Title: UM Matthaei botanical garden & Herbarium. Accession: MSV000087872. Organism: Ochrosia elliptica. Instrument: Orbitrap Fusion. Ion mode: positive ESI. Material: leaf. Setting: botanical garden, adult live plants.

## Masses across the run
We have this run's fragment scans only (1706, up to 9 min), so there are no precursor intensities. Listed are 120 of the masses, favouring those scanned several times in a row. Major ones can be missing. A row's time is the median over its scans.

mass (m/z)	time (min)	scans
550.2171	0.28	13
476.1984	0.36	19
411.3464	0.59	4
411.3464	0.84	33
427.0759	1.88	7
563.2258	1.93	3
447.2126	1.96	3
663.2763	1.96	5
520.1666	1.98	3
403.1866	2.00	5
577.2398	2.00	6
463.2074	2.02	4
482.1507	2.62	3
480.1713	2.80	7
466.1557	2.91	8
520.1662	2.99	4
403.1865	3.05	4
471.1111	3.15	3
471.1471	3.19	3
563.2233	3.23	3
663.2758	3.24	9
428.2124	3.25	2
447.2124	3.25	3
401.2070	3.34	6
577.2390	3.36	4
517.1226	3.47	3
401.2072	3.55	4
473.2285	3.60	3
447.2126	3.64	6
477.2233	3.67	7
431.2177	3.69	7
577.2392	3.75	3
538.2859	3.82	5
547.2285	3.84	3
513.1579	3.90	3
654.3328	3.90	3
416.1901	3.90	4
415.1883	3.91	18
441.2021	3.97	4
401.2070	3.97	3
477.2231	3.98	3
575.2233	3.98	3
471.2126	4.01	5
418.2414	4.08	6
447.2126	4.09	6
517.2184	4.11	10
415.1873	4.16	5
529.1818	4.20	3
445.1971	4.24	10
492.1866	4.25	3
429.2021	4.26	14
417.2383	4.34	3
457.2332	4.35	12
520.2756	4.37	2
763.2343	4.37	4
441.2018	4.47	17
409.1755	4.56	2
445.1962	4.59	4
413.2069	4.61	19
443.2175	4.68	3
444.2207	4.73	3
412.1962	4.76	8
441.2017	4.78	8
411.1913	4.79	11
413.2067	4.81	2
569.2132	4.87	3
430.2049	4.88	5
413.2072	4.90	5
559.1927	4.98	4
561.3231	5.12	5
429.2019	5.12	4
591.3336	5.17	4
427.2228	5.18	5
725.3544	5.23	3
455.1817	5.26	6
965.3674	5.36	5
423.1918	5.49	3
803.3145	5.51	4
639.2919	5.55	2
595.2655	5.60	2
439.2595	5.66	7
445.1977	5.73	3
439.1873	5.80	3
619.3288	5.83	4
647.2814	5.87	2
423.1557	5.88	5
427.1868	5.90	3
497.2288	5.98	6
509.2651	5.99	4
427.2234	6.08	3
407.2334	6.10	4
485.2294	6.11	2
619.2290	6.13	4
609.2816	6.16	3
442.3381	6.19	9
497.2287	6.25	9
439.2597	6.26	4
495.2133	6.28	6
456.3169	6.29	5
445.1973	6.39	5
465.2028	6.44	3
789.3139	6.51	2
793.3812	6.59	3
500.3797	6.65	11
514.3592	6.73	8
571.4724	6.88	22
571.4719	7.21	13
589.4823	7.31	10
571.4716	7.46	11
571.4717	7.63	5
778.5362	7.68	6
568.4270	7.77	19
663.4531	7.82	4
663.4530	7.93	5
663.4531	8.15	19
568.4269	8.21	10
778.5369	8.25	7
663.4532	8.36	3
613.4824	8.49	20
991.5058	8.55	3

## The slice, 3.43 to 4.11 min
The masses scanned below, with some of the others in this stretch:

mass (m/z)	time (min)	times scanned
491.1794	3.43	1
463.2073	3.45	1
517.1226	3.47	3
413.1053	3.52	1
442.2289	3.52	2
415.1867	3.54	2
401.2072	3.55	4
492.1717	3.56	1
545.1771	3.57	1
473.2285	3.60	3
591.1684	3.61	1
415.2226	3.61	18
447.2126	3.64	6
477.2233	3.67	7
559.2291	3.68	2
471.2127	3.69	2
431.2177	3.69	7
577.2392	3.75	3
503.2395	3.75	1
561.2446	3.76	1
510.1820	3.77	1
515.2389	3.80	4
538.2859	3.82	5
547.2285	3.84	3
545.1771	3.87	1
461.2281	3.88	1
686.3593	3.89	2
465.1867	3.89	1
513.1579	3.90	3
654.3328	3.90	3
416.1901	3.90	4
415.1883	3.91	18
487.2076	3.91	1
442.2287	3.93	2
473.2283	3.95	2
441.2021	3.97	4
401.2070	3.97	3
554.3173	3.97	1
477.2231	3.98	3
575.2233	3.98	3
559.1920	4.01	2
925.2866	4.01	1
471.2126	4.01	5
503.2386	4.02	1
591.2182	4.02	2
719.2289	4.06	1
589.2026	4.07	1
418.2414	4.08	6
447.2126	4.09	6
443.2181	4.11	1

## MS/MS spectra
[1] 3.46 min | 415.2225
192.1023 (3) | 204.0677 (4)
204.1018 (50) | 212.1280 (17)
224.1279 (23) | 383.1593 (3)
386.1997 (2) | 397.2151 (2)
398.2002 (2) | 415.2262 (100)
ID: Formula candidates: C23H31N2O5+ 0.83. If right, neutral C23H30N2O5, [M+H]+. Assuming C23H31N2O5+: fragment formulas: 224.1279 C12H18NO3+, 212.1280 C11H18NO3+, 204.1018 C12H14NO2+, 192.1023 C11H14NO2+.

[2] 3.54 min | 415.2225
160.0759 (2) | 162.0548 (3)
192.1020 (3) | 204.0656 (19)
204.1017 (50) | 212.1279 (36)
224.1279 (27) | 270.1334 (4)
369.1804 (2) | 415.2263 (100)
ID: Formula candidates: C23H31N2O5+ 0.89. If right, neutral C23H30N2O5, [M+H]+. Assuming C23H31N2O5+: peaks explained: 369.1804 C21H25N2O4+, 270.1334 C13H20NO5+, 224.1279 C12H18NO3+, 212.1279 C11H18NO3+, 204.1017 C12H14NO2+, 204.0656 C11H10NO3+, 192.1020 C11H14NO2+, 162.0548 C9H8NO2+, 160.0759 C10H10NO+.

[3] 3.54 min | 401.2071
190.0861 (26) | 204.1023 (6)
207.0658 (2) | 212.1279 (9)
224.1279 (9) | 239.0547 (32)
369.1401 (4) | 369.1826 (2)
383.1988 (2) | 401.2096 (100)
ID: C22H29N2O5+; most likely C22H28N2O5 as [M+H]+. No structure assigned. Confidence 0.97. Likely class: Corynanthean-type alkaloids.
Annotated peaks:
190.0861 C11H12NO2+
204.1023 C12H14NO2+
207.0658 C11H11O4+
212.1279 C11H18NO3+
224.1279 C12H18NO3+
369.1826 C21H25N2O4+ (CH4O lost)
383.1988 C22H27N2O4+ (H2O lost)
401.2096 C22H29N2O5+ precursor

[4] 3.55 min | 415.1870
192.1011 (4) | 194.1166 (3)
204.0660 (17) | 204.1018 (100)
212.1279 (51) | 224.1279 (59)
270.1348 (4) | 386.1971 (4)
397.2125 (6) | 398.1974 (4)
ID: C22H27N2O6+; most likely C22H26N2O6 as [M+H]+. No structure assigned. Confidence 0.90.
Annotated peaks:
192.1011 C11H14NO2+
204.0660 C11H10NO3+
204.1018 C12H14NO2+
212.1279 C11H18NO3+
224.1279 C12H18NO3+

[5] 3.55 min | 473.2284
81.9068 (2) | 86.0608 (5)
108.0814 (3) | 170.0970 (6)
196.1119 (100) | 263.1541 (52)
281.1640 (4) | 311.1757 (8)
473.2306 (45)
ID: Formula candidates: C25H33N2O7+ 0.70. Assuming C25H33N2O7+: fragments: 311.1757 C19H23N2O2+, 281.1640 C18H21N2O+, 263.1541 C18H19N2+, 196.1119 C14H14N+, 170.0970 C12H12N+, 86.0608 C4H8NO+.

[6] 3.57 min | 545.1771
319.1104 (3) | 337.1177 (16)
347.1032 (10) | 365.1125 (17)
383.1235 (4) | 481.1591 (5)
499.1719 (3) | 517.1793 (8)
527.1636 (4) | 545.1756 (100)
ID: Losses from the precursor: CH2O2 to 499.1719, C6H10O5 to 383.1235, C6H12O6 to 365.1125.

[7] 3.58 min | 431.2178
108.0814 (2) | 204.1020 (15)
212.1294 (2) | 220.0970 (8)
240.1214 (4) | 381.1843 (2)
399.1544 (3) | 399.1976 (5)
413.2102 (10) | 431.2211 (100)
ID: By mass alone: 108.0814 C7H10N+.

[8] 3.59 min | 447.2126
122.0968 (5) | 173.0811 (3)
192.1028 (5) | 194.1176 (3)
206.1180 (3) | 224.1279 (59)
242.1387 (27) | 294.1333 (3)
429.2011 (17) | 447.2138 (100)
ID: C23H31N2O7+; most likely C23H30N2O7 as [M+H]+. No structure assigned. Confidence 0.85.
Annotated peaks:
122.0968 C8H12N+
173.0811 C8H13O4+
192.1028 C11H14NO2+
194.1176 C11H16NO2+
206.1180 C12H16NO2+
224.1279 C12H18NO3+
242.1387 C12H20NO4+
294.1333 C15H20NO5+
429.2011 C23H29N2O6+ (H2O lost)
447.2138 C23H31N2O7+ precursor

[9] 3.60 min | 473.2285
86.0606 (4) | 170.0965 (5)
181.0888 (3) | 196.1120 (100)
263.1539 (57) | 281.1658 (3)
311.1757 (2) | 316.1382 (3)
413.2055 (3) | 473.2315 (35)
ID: Formula candidates: C25H33N2O7+ 0.72. Assuming C25H33N2O7+: assigned product ions: 263.1539 C18H19N2+, 196.1120 C14H14N+, 170.0965 C12H12N+.

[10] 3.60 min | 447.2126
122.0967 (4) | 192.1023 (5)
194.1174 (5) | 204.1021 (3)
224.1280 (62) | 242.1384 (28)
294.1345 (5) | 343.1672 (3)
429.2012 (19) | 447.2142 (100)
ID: C23H31N2O7+; most likely C23H30N2O7 as [M+H]+. No structure assigned. Confidence 0.85.
Annotated peaks:
122.0967 C8H12N+
192.1023 C11H14NO2+
194.1174 C11H16NO2+
204.1021 C12H14NO2+
224.1280 C12H18NO3+
242.1384 C12H20NO4+
294.1345 C15H20NO5+
343.1672 C19H23N2O4+
429.2012 C23H29N2O6+ (H2O lost)
447.2142 C23H31N2O7+ precursor

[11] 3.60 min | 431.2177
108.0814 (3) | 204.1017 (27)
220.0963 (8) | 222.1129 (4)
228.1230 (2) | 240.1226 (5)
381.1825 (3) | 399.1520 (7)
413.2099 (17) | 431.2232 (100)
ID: By mass alone: 108.0814 C7H10N+.

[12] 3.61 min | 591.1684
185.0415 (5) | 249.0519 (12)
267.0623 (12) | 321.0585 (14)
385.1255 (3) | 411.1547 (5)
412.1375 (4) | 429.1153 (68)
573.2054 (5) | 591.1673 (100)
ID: Tentatively O=C(OCc1ccccc1)c1c(OC2OC(CO)C(O)C(O)C2O)cccc1OC1OC(CO)C(O)C(O)C1O or a related isomer (C26H32O14, [M+Na]+). Confidence 0.51. Likely class: Organooxygen compounds.
Annotated peaks:
185.0415 C6H10NaO5+
249.0519 C14H10NaO3+
267.0623 C14H12NaO4+
321.0585 C13H14NaO8+
385.1255 C19H22NaO7+
429.1153 C20H22NaO9+
591.1673 C26H32NaO14+ precursor
Ranked candidates for C26H32O14 [M+Na]+:
O=C(OCc1ccccc1)c1c(OC2OC(CO)C(O)C(O)C2O)cccc1OC1OC(CO)C(O)C(O)C1O, p=0.23
O=C(OCc1ccccc1)c1cccc(OC2OC(CO)C(O)C(O)C2O)c1OC1OC(CO)C(O)C(O)C1O, p=0.11
something else, p=0.66

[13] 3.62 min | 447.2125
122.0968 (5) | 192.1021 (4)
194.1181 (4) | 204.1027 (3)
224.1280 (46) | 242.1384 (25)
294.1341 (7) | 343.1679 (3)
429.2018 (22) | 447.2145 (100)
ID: C23H31N2O7+; most likely C23H30N2O7 as [M+H]+. No structure assigned. Confidence 0.85.
Annotated peaks:
122.0968 C8H12N+
192.1021 C11H14NO2+
194.1181 C11H16NO2+
204.1027 C12H14NO2+
224.1280 C12H18NO3+
242.1384 C12H20NO4+
294.1341 C15H20NO5+
429.2018 C23H29N2O6+ (H2O lost)
447.2145 C23H31N2O7+ precursor

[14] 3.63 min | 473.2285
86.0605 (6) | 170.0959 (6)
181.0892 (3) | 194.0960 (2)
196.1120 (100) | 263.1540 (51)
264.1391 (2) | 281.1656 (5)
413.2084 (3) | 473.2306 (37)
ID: Formula candidates: C25H33N2O7+ 0.53. Assuming C25H33N2O7+: fragment formulas: 281.1656 C18H21N2O+, 263.1540 C18H19N2+, 196.1120 C14H14N+, 170.0959 C12H12N+, 86.0605 C4H8NO+.

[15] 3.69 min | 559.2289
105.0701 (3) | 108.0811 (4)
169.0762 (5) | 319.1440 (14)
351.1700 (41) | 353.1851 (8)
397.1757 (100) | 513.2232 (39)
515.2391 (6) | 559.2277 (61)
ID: C28H35N2O10+; most likely C28H34N2O10 as [M+H]+. No structure assigned. Confidence 0.98.
Annotated peaks:
169.0762 C11H9N2+
319.1440 C20H19N2O2+
351.1700 C21H23N2O3+
353.1851 C21H25N2O3+
397.1757 C22H25N2O5+
513.2232 C27H33N2O8+ (CH2O2 lost)
515.2391 C27H35N2O8+ (CO2 lost)
559.2277 C28H35N2O10+ precursor
Ranked candidates for C28H34N2O10 [M+H]+:
COC(=O)C1=COC(C)C2CN3C(C(=O)O)Cc4c(n(C5OC(CO)C(O)C(O)C5O)c5ccccc45)C3CC12 (in silico), p=0.11
something else, p=0.89

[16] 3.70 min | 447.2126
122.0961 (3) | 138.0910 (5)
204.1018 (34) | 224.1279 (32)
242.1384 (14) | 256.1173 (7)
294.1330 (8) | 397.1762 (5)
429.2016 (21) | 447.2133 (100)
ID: C23H31N2O7+; most likely C23H30N2O7 as [M+H]+. No structure assigned. Confidence 0.83.
Annotated peaks:
122.0961 C8H12N+
138.0910 C8H12NO+
204.1018 C12H14NO2+
224.1279 C12H18NO3+
242.1384 C12H20NO4+
256.1173 C12H18NO5+
294.1330 C15H20NO5+
397.1762 C22H25N2O5+
429.2016 C23H29N2O6+ (H2O lost)
447.2133 C23H31N2O7+ precursor

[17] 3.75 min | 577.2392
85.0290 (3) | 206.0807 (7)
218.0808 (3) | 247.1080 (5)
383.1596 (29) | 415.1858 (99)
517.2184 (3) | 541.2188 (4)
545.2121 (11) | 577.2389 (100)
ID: C28H37N2O11+; most likely C28H36N2O11 as [M+H]+. No structure assigned. Confidence 0.96. Likely class: Indoles and derivatives.
Annotated peaks:
206.0807 C11H12NO3+
247.1080 C13H15N2O3+
383.1596 C21H23N2O5+
415.1858 C22H27N2O6+
545.2121 C27H33N2O10+ (CH4O lost)
577.2389 C28H37N2O11+ precursor

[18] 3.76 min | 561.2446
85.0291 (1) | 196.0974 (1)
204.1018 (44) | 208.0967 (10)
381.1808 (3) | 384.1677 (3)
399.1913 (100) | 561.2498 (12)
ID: Tentative composition C28H37N2O10+. Confidence 0.74.
Annotated peaks:
204.1018 C12H14NO2+
208.0967 C11H14NO3+
399.1913 C22H27N2O5+
561.2498 C28H37N2O10+ precursor

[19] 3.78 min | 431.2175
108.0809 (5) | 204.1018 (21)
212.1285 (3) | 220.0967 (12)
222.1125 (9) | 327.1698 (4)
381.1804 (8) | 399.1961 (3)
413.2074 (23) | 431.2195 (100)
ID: C23H31N2O6+; most likely C23H30N2O6 as [M+H]+. No structure assigned. Confidence 0.97.
Annotated peaks:
108.0809 C7H10N+
204.1018 C12H14NO2+
212.1285 C11H18NO3+
220.0967 C12H14NO3+
222.1125 C12H16NO3+
327.1698 C19H23N2O3+
381.1804 C22H25N2O4+
413.2074 C23H29N2O5+ (H2O lost)
431.2195 C23H31N2O6+ precursor
Ranked candidates for C23H30N2O6 [M+H]+:
COC(=O)C1C(O)OC(C)C2CN3CCC4C(=Nc5cc(OC)c(OC)cc54)C3CC21, p=0.05
CCC1CC2CC3(C(=O)OC)C4=Nc5cc(OC)c(OC)cc5C4(O)CCN(C2O)C13, p=0.03
COC(=O)C12CC3CC(C(C)O)C1N(CCC1(O)C2=Nc2cc(OC)c(OC)cc21)C3 (in silico), p=0.03
something else, p=0.89

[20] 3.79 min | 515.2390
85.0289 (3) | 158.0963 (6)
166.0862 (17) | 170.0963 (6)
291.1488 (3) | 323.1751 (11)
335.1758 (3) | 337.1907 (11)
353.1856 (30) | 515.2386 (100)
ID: Tentatively CC=C1CN2C3CC1C(COC1OC(CO)C(O)C(O)C1O)(C(=O)OC)C2Cc1c3[nH]c2ccccc12 or a related isomer (C27H34N2O8, [M+H]+). Confidence 0.55.
Annotated peaks:
85.0289 C4H5O2+
158.0963 C11H12N+
166.0862 C9H12NO2+
170.0963 C12H12N+
291.1488 C19H19N2O+
323.1751 C20H23N2O2+
335.1758 C21H23N2O2+
337.1907 C21H25N2O2+
353.1856 C21H25N2O3+
515.2386 C27H35N2O8+ precursor

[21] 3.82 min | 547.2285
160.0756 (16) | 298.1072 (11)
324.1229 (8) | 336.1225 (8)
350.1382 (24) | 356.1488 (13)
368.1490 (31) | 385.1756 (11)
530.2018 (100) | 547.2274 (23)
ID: Tentatively C=CC1C(OC2OC(CO)C(O)C(O)C2O)OC=C(C(=O)OC)C1CC1NCCc2c1[nH]c1ccc(O)cc21 or a related isomer (C27H34N2O10, [M+H]+). Confidence 0.51.
Annotated peaks:
160.0756 C10H10NO+
298.1072 C17H16NO4+
324.1229 C19H18NO4+
336.1225 C20H18NO4+
350.1382 C21H20NO4+
356.1488 C20H22NO5+
368.1490 C21H22NO5+
385.1756 C21H25N2O5+
530.2018 C27H32NO10+ (NH3 lost)
547.2274 C27H35N2O10+ precursor
Ranked candidates for C27H34N2O10 [M+H]+:
C=CC1C(OC2OC(CO)C(O)C(O)C2O)OC=C(C(=O)OC)C1CC1NCCc2c1[nH]c1ccc(O)cc21, p=0.20
C=CC1C(OC2OC(CO)C(O)C(O)C2O)OC=C(C(=O)OC)C1CC1NCCc2c1[nH]c1c(O)cccc21 (in silico), p=0.03
something else, p=0.77

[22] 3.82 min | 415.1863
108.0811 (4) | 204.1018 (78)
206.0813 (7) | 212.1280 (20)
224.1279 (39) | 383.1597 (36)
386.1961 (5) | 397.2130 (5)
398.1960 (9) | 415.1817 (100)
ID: C22H27N2O6+; most likely C22H26N2O6 as [M+H]+. No structure assigned. Confidence 0.93.
Annotated peaks:
108.0811 C7H10N+
204.1018 C12H14NO2+
206.0813 C11H12NO3+
212.1280 C11H18NO3+
224.1279 C12H18NO3+
383.1597 C21H23N2O5+ (CH4O lost)

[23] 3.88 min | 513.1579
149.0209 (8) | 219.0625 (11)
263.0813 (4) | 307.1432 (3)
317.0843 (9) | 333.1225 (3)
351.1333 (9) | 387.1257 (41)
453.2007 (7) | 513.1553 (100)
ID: Tentatively 6'-O-beta-D-Apiofuranosylsweroside, C=CC1C(OC2OC(COC3OCC(O)(CO)C3O)C(O)C(O)C2O)OC=C2C(=O)OCCC21 or a related isomer (C21H30O13, [M+Na]+). Confidence 0.65. Likely class: Organooxygen compounds.
Annotated peaks:
149.0209 C6H6NaO3+
219.0625 C10H12NaO4+
317.0843 C11H18NaO9+
387.1257 C15H24NaO10+
513.1553 C21H30NaO13+ precursor
Ranked candidates for C21H30O13 [M+Na]+:
6'-O-beta-D-Apiofuranosylsweroside, C=CC1C(OC2OC(COC3OCC(O)(CO)C3O)C(O)C(O)C2O)OC=C2C(=O)OCCC21, p=0.25
something else, p=0.75

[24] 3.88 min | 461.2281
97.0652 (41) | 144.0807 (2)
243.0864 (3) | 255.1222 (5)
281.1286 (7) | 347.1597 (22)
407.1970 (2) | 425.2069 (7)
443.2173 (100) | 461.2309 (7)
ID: Tentative composition C24H33N2O7+. Confidence 0.86.
Annotated peaks:
97.0652 C6H9O+
255.1222 C13H19O5+
281.1286 C17H17N2O2+
347.1597 C18H23N2O5+
425.2069 C24H29N2O5+ (2 H2O lost)
443.2173 C24H31N2O6+ (H2O lost)
461.2309 C24H33N2O7+ precursor

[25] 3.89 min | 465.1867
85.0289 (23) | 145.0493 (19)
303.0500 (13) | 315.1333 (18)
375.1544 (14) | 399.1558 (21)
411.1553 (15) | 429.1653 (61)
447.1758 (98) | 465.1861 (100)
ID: Losses from the precursor: H2O to 447.1758, 2 H2O to 429.1653, 3 H2O to 411.1553. Formula candidates: C22H29N2O9+ 0.89. If right, neutral C22H28N2O9, [M+H]+. Assuming C22H29N2O9+: assigned product ions: 447.1758 C22H27N2O8+, 429.1653 C22H25N2O7+, 411.1553 C22H23N2O6+, 399.1558 C21H23N2O6+, 375.1544 C19H23N2O6+, 315.1333 C17H19N2O4+, 303.0500 C15H11O7+, 145.0493 C6H9O4+, 85.0289 C4H5O2+.

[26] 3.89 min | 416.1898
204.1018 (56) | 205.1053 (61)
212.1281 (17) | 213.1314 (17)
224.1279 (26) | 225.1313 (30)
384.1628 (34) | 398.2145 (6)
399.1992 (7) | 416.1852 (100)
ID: The ion is C22H27N2O6+. What was isolated is the M+1 isotope of that ion.

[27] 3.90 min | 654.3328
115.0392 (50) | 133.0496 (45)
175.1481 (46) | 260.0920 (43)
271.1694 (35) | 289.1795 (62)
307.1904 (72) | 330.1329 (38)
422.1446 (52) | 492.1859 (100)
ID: The ion is C29H52NO15+. Confidence 0.97.
Annotated peaks:
115.0392 C5H7O3+
133.0496 C5H9O4+
175.1481 C13H19+
260.0920 C14H14NO4+
271.1694 C18H23O2+
289.1795 C18H25O3+
307.1904 C18H27O4+
330.1329 C18H20NO5+
492.1859 C21H32O13+•

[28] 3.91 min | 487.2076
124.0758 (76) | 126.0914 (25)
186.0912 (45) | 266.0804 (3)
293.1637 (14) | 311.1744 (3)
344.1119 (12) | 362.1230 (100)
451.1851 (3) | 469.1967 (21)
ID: Tentative composition C25H31N2O8+. Confidence 0.59.
Annotated peaks:
124.0758 C7H10NO+
126.0914 C7H12NO+
186.0912 C12H12NO+
293.1637 C19H21N2O+
344.1119 C18H18NO6+
362.1230 C18H20NO7+
469.1967 C25H29N2O7+ (H2O lost)

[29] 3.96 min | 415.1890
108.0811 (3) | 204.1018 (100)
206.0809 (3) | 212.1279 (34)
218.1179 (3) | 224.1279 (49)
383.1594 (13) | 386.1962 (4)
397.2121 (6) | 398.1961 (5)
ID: Formula candidates: C22H28ClN4O2+ 0.09; C19H31N2O6S+ 0.08.

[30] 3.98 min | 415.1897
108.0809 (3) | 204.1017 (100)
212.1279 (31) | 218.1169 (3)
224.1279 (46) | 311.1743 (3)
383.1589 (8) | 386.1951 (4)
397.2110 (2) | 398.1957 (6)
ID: Formula candidates: C19H31N2O6S+ 0.27.

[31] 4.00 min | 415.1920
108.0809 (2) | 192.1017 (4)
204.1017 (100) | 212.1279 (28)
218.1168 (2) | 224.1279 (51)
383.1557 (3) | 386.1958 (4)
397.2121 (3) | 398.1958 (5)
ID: Formula candidates: C15H31N2O11+ 0.47.

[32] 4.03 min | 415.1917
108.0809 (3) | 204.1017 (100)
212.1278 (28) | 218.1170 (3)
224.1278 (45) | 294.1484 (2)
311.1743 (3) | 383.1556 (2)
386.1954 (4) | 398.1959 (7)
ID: No confident match or formula.

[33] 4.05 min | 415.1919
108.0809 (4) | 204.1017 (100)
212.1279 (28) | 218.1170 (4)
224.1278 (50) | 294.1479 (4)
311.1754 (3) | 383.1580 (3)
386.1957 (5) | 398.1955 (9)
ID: Tentative composition C18H32NaO9+. This scan alone may not settle the call.

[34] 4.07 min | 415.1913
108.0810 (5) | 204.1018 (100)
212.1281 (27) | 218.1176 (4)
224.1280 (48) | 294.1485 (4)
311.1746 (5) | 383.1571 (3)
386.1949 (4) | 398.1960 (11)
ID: Tentative composition C18H32NaO9+. This scan alone may not settle the call.

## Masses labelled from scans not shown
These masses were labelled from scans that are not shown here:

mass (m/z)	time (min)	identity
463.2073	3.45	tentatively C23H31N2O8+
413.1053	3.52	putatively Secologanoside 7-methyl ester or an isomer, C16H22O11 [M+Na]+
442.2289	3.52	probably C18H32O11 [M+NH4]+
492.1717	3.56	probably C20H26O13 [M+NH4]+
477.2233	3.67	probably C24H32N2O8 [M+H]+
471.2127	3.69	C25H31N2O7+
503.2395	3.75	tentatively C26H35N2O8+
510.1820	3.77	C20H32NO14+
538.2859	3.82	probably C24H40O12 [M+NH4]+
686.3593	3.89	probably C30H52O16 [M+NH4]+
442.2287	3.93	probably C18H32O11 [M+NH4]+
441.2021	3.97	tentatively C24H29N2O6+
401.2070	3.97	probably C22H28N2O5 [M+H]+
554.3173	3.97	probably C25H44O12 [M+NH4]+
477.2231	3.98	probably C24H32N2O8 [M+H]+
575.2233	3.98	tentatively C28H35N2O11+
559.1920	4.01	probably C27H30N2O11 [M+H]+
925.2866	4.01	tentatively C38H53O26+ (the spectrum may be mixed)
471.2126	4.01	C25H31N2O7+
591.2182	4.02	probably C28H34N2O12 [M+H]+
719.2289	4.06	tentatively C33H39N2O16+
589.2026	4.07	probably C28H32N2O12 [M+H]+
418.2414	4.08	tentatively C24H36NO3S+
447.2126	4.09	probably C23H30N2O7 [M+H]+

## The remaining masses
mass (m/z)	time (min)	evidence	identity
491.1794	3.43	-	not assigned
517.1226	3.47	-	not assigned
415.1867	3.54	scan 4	probably C22H26N2O6 [M+H]+
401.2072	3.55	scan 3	probably C22H28N2O5 [M+H]+
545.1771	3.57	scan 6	not assigned
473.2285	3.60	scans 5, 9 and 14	not assigned
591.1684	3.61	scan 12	tentatively O=C(OCc1ccccc1)c1c(OC2OC(CO)C(O)C(O)C2O)cccc1OC1OC(CO)C(O)C(O)C1O or an isomer, C26H32O14 [M+Na]+
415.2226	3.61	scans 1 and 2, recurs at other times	not assigned (perhaps background, or a peak's tail)
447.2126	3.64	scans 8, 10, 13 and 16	probably C23H30N2O7 [M+H]+
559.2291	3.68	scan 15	probably C28H34N2O10 [M+H]+
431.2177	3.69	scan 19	probably C23H30N2O6 [M+H]+
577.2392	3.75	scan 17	probably C28H36N2O11 [M+H]+
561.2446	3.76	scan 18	tentatively C28H37N2O10+
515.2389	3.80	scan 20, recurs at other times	tentatively CC=C1CN2C3CC1C(COC1OC(CO)C(O)C(O)C1O)(C(=O)OC)C2Cc1c3[nH]c2ccccc12 or an isomer, C27H34N2O8 [M+H]+ (perhaps background, or a peak's tail)
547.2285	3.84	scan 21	tentatively C=CC1C(OC2OC(CO)C(O)C(O)C2O)OC=C(C(=O)OC)C1CC1NCCc2c1[nH]c1ccc(O)cc21 or an isomer, C27H34N2O10 [M+H]+
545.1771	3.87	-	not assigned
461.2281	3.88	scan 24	tentatively C24H33N2O7+
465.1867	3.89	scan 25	not assigned
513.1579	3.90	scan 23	tentatively 6'-O-beta-D-Apiofuranosylsweroside or an isomer, C21H30O13 [M+Na]+
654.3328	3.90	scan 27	C29H52NO15+
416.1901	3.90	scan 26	perhaps an isotope peak of C22H27N2O6+
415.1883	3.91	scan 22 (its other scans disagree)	probably C22H26N2O6 [M+H]+
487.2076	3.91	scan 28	tentatively C25H31N2O8+
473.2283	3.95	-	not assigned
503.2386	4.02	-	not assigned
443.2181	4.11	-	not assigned